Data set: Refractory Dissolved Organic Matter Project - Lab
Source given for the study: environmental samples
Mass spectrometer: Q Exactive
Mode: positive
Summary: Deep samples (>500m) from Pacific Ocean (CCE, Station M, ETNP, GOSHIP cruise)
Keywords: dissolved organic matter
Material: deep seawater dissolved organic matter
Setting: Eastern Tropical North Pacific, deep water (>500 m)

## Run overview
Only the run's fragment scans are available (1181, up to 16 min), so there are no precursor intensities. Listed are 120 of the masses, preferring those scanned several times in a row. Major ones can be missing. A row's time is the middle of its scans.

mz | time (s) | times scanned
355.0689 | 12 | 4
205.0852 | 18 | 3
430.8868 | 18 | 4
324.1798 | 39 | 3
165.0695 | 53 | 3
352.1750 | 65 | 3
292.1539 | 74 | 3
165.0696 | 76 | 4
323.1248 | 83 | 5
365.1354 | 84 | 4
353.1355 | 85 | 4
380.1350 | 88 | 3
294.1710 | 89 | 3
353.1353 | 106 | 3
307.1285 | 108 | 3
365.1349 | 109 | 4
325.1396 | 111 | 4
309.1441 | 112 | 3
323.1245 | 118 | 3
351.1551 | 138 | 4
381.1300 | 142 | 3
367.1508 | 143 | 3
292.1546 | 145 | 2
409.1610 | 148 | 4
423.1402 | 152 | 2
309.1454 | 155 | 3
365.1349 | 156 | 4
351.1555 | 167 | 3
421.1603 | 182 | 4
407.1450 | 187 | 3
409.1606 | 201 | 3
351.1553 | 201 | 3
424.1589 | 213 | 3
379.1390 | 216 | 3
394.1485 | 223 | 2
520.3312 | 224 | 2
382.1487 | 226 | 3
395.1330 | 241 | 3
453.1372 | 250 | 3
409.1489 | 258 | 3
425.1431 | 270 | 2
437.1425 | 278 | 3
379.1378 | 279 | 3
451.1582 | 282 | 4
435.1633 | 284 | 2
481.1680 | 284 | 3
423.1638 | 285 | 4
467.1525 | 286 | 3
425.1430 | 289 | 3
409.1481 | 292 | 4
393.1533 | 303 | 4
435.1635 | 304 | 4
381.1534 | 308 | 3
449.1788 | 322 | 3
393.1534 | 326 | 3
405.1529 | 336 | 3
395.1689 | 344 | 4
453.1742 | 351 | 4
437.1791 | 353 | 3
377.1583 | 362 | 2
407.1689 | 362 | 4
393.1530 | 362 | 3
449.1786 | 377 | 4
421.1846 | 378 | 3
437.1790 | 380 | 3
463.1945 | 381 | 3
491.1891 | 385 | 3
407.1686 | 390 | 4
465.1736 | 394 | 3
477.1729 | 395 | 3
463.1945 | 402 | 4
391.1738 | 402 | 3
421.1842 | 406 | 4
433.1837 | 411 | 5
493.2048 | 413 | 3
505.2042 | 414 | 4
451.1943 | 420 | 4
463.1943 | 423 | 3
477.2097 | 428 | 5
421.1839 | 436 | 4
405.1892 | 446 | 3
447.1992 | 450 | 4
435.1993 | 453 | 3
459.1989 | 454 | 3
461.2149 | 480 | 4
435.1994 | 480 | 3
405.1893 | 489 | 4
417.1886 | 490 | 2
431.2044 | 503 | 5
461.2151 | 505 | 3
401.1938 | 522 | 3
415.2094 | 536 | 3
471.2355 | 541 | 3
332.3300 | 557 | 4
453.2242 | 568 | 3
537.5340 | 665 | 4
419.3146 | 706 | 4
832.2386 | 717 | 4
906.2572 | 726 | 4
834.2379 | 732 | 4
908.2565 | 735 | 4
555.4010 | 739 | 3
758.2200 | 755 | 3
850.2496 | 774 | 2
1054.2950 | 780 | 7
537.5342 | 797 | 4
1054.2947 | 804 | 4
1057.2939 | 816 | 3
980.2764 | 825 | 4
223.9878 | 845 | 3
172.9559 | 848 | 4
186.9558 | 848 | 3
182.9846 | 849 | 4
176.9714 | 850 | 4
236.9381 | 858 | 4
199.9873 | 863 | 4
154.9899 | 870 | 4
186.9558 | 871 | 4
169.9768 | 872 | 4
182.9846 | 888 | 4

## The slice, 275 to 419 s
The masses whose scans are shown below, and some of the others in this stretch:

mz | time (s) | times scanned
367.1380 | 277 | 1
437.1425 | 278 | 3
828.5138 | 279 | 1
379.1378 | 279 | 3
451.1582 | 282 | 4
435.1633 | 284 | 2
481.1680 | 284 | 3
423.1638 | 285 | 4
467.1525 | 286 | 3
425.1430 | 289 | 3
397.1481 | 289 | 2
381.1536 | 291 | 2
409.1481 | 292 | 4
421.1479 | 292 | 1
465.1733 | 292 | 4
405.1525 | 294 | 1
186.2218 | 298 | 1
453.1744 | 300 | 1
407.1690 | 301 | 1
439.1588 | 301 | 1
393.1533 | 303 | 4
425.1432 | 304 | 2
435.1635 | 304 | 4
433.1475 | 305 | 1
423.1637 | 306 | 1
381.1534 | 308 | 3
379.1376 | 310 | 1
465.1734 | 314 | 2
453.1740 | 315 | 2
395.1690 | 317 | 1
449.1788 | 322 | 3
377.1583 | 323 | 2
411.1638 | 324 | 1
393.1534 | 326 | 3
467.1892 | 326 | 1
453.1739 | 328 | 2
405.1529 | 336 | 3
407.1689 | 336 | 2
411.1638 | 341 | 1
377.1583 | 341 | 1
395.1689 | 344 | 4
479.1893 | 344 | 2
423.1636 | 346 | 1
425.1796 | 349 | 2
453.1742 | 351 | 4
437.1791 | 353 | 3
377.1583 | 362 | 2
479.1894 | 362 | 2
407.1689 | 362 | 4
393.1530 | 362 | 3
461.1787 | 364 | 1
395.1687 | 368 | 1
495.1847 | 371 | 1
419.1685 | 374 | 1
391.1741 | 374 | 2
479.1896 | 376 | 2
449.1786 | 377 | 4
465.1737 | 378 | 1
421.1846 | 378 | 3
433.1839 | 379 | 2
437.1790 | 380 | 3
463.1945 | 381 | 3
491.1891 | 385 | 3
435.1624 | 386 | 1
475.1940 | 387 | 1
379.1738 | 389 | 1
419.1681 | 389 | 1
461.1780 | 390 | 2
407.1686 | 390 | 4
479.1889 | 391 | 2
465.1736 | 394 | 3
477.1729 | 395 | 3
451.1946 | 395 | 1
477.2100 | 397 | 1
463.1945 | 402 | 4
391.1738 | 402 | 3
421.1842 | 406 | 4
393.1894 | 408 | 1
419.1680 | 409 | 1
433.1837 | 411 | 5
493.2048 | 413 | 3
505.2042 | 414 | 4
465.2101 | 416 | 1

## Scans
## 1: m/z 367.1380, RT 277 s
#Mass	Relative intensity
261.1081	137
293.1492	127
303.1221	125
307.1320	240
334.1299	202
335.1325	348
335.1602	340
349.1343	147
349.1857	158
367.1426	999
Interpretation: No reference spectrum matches. No confident formula. Losses from the precursor: CH2O2 + H2O to 303.1221.

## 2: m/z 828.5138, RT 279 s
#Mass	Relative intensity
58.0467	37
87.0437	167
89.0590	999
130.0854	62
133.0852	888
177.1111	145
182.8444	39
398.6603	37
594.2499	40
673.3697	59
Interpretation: Tentatively OCCOCCOCCOCCOCCOCCOCCOCCOCCOCCOCCOCCOCCOCCOCCOCCOCCOCCO (C36H74O19, [M+NH4]+). Confidence 0.69. Class: Organooxygen compounds.
Candidates for C36H74O19 [M+NH4]+, with the chance of each:
OCCOCCOCCOCCOCCOCCOCCOCCOCCOCCOCCOCCOCCOCCOCCOCCOCCOCCO (69%)
other (31%)
Assigned peaks:
87.0437: C4H7O2+
89.0590: C4H9O2+
133.0852: C6H13O3+
177.1111: C8H17O4+

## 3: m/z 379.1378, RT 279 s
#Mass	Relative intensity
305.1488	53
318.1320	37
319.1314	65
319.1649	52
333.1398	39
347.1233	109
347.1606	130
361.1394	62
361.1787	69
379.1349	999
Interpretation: Ion formula C19H23O8+; adduct and structure open. This scan alone may not settle the call.

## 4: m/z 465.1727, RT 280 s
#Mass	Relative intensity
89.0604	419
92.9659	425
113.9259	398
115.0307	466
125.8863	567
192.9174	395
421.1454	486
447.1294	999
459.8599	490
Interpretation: Best ion formula, uncertain: C23H29O10+. This scan alone may not settle the call.

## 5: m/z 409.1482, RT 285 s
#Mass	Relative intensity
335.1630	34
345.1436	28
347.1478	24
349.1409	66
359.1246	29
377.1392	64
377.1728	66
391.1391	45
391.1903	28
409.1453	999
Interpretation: Ion formula C20H25O9+; adduct and structure open. This scan alone may not settle the call.

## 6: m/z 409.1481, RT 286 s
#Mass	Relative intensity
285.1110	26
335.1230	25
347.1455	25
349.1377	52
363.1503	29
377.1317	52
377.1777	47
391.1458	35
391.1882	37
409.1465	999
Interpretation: Ion formula C20H25O9+; adduct and structure open. This scan alone may not settle the call.

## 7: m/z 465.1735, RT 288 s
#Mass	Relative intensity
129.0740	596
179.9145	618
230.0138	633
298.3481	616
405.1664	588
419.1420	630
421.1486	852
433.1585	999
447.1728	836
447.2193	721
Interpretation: Best ion formula, uncertain: C23H29O10+. This scan alone may not settle the call.

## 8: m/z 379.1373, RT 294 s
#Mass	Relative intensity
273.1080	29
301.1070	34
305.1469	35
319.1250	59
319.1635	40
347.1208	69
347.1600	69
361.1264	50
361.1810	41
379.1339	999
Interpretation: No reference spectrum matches. No confident formula. Losses from the precursor: H2O to 361.1264.

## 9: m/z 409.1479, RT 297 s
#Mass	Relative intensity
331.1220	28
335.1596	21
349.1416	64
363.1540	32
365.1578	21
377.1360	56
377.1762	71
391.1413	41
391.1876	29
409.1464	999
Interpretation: Ion formula C20H25O9+; adduct and structure open. This scan alone may not settle the call.

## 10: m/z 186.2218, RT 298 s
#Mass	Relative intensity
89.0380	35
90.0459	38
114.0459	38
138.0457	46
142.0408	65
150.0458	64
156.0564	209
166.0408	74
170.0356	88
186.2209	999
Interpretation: Best ion formula, uncertain: C12H28N+. The call may need more than this one scan.

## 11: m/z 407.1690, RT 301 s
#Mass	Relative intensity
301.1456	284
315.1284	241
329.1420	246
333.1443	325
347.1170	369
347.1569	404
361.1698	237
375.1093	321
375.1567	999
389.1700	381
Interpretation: Ion formula C21H27O8+; adduct and structure open. This scan alone may not settle the call.

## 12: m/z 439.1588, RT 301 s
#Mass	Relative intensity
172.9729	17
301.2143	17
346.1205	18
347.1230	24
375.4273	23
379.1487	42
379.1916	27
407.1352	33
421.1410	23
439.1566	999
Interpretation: Best ion formula, uncertain: C21H27O10+. This ion alone may not settle the call.

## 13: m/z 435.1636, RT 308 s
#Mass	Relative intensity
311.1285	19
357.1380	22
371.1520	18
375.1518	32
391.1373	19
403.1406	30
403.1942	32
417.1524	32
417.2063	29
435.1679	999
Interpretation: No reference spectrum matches. No confident formula. Losses from the precursor: H2O to 417.1524.

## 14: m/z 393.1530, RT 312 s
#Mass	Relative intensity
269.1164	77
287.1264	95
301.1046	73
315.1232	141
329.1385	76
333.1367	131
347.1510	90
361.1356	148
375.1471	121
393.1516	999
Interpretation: Ion C20H25O8+, likely [M+H]+ of C20H24O8; structure open.

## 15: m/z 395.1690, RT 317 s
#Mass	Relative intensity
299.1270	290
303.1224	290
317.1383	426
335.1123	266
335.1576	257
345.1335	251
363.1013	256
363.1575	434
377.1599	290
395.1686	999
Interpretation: Ion C20H27O8+, likely [M+H]+ of C20H26O8; structure open. Confidence 0.92.
Assigned peaks:
299.1270: C18H19O4+
303.1224: C17H19O5+ (loss of C3H8O3)
317.1383: C18H21O5+ (loss of C2H6O3)
335.1123: C17H19O7+ (loss of C3H8O)
395.1686: C20H27O8+ precursor

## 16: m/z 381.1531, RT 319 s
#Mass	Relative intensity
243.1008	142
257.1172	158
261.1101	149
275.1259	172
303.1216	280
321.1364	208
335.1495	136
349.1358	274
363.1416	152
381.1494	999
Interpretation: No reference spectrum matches. No confident formula. Losses from the precursor: H2O to 363.1416.

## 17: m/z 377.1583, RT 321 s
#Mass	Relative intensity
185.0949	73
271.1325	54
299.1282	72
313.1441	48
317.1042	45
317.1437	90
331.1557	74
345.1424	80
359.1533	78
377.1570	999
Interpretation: Ion C20H25O7+, likely [M+H]+ of C20H24O7; structure open.

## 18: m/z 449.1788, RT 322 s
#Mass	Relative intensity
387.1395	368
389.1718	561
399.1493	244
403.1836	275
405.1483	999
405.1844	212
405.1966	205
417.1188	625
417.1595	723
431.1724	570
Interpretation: Best ion formula, uncertain: C23H29O9+. This scan alone may not settle the call.

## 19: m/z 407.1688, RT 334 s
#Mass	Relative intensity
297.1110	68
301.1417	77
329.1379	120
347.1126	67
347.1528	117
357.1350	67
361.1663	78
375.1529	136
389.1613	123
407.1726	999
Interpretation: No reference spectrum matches. No confident formula.

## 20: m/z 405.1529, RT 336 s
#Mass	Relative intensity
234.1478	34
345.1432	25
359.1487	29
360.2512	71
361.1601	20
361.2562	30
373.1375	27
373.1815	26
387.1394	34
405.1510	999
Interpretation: Ion formula C21H25O8+; adduct and structure open. This scan alone may not settle the call.

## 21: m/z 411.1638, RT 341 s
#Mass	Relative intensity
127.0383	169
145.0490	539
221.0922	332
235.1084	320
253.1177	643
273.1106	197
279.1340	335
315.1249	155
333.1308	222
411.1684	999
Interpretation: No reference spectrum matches. No confident formula. Small ions: 145.0490 C6H9O4+, 127.0383 C6H7O3+.

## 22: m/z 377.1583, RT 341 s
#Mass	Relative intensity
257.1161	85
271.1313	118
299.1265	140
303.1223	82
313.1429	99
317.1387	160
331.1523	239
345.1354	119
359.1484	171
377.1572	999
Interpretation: Ion C20H25O7+, likely [M+H]+ of C20H24O7; structure open. Confidence 0.79.
Assigned peaks:
257.1161: C16H17O3+ (loss of C4H8O4)
271.1313: C17H19O3+ (loss of C3H6O4)
299.1265: C18H19O4+ (loss of C2H6O3)
303.1223: C17H19O5+ (loss of C3H6O2)
313.1429: C19H21O4+ (loss of CH2O2 + H2O)
331.1523: C19H23O5+ (loss of CH2O2)
359.1484: C20H23O6+ (loss of H2O)
377.1572: C20H25O7+ precursor

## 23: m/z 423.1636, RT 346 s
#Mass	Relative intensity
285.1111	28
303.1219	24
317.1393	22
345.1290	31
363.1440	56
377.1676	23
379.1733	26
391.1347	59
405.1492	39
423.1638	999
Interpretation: Best ion formula, uncertain: C21H27O9+.

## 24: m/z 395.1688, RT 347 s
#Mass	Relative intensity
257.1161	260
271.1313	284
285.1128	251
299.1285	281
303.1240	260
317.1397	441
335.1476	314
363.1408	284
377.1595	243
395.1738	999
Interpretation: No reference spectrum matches. No confident formula. Losses from the precursor: CH4O to 363.1408, C2H4O2 to 335.1476.

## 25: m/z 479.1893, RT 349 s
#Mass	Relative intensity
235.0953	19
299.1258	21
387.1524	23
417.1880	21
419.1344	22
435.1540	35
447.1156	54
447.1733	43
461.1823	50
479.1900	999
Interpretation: Best ion formula, uncertain: C24H31O10+. This scan alone may not settle the call.

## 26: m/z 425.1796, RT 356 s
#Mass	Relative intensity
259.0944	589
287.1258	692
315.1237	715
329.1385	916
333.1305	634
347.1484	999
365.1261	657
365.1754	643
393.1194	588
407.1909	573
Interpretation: Best ion formula, uncertain: C21H29O9+.

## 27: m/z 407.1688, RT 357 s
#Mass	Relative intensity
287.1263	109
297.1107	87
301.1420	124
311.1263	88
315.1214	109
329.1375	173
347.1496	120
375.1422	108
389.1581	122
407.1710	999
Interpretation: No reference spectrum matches. No confident formula. Losses from the precursor: H2O to 389.1581, CH4O to 375.1422.

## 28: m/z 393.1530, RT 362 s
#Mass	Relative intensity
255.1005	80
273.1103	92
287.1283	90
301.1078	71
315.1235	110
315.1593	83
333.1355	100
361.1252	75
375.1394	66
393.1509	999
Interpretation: Best ion formula, uncertain: C20H25O8+. This scan alone may not settle the call.

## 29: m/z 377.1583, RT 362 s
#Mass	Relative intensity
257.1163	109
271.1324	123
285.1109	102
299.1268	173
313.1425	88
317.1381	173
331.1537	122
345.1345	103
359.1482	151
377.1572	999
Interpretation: Ion C20H25O7+, likely [M+H]+ of C20H24O7; structure open. Confidence 0.80.
Assigned peaks:
257.1163: C16H17O3+ (loss of C4H8O4)
271.1324: C17H19O3+ (loss of C3H6O4)
285.1109: C17H17O4+ (loss of C3H8O3)
299.1268: C18H19O4+ (loss of C2H6O3)
313.1425: C19H21O4+ (loss of CH2O2 + H2O)
317.1381: C18H21O5+ (loss of C2H4O2)
331.1537: C19H23O5+ (loss of CH2O2)
359.1482: C20H23O6+ (loss of H2O)
377.1572: C20H25O7+ precursor

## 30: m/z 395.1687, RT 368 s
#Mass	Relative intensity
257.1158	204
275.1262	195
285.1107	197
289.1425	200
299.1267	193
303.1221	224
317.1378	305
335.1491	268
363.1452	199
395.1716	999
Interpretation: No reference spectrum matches. No confident formula.

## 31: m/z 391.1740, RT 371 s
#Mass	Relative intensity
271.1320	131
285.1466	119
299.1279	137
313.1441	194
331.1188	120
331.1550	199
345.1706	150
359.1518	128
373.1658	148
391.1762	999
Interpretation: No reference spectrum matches. Tentative formulas, best first: C22H23N4O3+, score 0.14.

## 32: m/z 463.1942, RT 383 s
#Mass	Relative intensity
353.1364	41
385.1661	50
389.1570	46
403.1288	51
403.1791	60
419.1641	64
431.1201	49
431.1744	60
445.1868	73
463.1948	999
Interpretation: Ion formula C24H31O9+; adduct and structure open. This scan alone may not settle the call.

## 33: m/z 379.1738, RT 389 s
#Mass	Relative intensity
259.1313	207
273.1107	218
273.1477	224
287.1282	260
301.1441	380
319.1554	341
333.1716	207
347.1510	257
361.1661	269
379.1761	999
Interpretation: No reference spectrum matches. No confident formula.

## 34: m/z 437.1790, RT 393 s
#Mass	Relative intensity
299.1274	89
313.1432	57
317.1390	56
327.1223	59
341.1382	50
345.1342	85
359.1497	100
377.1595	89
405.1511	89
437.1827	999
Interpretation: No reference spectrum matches. No confident formula. Losses from the precursor: CH4O to 405.1511.

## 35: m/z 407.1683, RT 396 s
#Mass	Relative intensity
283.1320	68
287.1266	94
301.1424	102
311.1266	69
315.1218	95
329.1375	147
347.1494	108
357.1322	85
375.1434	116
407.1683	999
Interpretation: Ion C21H27O8+, likely [M+H]+ of C21H26O8; structure open. Confidence 0.86.
Assigned peaks:
283.1320: C18H19O3+ (loss of C3H8O5)
287.1266: C17H19O4+ (loss of C4H8O4)
301.1424: C18H21O4+ (loss of C3H6O4)
311.1266: C19H19O4+
315.1218: C18H19O5+ (loss of C3H8O3)
329.1375: C19H21O5+ (loss of C2H6O3)
357.1322: C20H21O6+
375.1434: C20H23O7+ (loss of CH4O)
407.1683: C21H27O8+ precursor

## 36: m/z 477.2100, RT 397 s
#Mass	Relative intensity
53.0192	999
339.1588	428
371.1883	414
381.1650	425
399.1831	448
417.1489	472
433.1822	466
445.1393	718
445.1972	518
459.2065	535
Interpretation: Ion formula C25H33O9+; adduct and structure open. This scan alone may not settle the call.

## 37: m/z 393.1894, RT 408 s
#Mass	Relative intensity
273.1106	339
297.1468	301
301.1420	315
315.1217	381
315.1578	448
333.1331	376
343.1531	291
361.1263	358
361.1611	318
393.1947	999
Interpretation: Ion C21H29O7+, likely [M+H]+ of C21H28O7; structure open. Confidence 0.77.
Assigned peaks:
273.1106: C16H17O4+ (loss of C5H12O3)
297.1468: C19H21O3+
301.1420: C18H21O4+ (loss of C3H8O3)
315.1217: C18H19O5+
315.1578: C19H23O4+ (loss of C2H6O3)
333.1331: C18H21O6+ (loss of C3H8O)
343.1531: C20H23O5+

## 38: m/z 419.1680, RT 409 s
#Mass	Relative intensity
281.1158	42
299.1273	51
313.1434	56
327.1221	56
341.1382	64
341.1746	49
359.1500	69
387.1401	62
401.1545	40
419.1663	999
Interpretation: Best ion formula, uncertain: C22H27O8+. This scan alone may not settle the call. Confidence 0.84.
Assigned peaks:
281.1158: C18H17O3+ (loss of C4H10O5)
299.1273: C18H19O4+ (loss of C4H8O4)
313.1434: C19H21O4+ (loss of C3H6O4)
327.1221: C19H19O5+ (loss of C3H8O3)
341.1382: C20H21O5+ (loss of C2H6O3)
341.1746: C21H25O4+ (loss of CH2O4)
419.1663: C22H27O8+ precursor

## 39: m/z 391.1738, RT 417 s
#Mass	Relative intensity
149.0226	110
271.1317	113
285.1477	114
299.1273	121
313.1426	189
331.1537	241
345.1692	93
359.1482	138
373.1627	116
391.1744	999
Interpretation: Ion formula C21H27O7+; adduct and structure open. Confidence 0.97.
Assigned peaks:
149.0226: C8H5O3+
271.1317: C17H19O3+ (loss of C4H8O4)
285.1477: C18H21O3+ (loss of C3H6O4)
299.1273: C18H19O4+ (loss of C3H8O3)
313.1426: C19H21O4+ (loss of C2H6O3)
331.1537: C19H23O5+ (loss of C2H4O2)
345.1692: C20H25O5+ (loss of CH2O2)
359.1482: C20H23O6+ (loss of CH4O)
373.1627: C21H25O6+ (loss of H2O)
391.1744: C21H27O7+ precursor

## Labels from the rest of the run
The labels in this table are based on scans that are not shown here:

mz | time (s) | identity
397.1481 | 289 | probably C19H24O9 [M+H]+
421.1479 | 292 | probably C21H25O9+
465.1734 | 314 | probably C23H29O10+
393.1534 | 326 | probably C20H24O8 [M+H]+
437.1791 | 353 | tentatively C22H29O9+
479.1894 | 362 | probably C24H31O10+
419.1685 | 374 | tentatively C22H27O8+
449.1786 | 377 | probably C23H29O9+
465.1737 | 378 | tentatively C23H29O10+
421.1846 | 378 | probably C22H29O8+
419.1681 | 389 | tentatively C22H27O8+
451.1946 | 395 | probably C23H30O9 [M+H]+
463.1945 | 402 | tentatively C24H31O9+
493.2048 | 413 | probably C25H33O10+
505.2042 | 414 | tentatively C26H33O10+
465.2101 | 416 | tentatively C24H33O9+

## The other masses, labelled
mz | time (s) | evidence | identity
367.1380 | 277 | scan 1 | unlabelled
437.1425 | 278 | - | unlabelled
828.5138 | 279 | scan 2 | tentatively OCCOCCOCCOCCOCCOCCOCCOCCOCCOCCOCCOCCOCCOCCOCCOCCOCCOCCO, C36H74O19 [M+NH4]+, usually a lab contaminant
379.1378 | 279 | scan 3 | probably C19H23O8+
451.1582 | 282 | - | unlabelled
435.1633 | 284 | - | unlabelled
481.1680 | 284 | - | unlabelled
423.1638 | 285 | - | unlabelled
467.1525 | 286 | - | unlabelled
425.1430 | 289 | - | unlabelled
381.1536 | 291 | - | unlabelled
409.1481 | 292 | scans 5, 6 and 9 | probably C20H25O9+
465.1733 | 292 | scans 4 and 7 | tentatively C23H29O10+
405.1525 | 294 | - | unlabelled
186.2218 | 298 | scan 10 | tentatively C12H28N+
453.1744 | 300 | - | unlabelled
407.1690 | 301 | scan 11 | probably C21H27O8+
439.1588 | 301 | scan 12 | tentatively C21H27O10+
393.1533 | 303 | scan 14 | probably C20H24O8 [M+H]+
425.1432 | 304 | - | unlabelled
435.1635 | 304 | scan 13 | unlabelled
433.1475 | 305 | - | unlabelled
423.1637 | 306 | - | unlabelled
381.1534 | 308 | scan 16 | unlabelled
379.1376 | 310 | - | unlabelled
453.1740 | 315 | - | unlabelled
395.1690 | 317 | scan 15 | probably C20H26O8 [M+H]+
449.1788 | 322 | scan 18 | tentatively C23H29O9+
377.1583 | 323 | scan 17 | probably C20H24O7 [M+H]+
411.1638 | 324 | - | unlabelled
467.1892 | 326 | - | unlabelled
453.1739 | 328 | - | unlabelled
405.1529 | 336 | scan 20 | probably C21H25O8+
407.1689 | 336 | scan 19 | unlabelled
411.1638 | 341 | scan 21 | unlabelled
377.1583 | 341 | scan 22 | probably C20H24O7 [M+H]+
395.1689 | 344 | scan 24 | unlabelled
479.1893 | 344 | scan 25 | tentatively C24H31O10+
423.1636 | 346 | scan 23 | tentatively C21H27O9+
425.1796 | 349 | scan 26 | tentatively C21H29O9+
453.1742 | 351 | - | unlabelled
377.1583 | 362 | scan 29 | probably C20H24O7 [M+H]+
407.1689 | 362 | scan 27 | unlabelled
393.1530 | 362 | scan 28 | tentatively C20H25O8+
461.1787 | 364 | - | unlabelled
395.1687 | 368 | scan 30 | unlabelled
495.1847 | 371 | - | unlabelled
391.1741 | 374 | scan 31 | unlabelled
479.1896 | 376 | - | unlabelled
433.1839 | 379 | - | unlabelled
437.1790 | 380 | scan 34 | unlabelled
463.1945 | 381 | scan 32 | probably C24H31O9+
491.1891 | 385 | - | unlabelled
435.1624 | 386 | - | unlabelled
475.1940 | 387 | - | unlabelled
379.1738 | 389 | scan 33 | unlabelled
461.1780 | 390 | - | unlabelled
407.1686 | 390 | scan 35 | probably C21H26O8 [M+H]+
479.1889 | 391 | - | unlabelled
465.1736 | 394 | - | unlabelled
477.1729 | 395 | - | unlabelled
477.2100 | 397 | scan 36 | probably C25H33O9+
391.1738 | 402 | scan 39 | C21H27O7+
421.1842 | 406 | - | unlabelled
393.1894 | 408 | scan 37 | probably C21H28O7 [M+H]+
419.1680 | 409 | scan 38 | tentatively C22H27O8+
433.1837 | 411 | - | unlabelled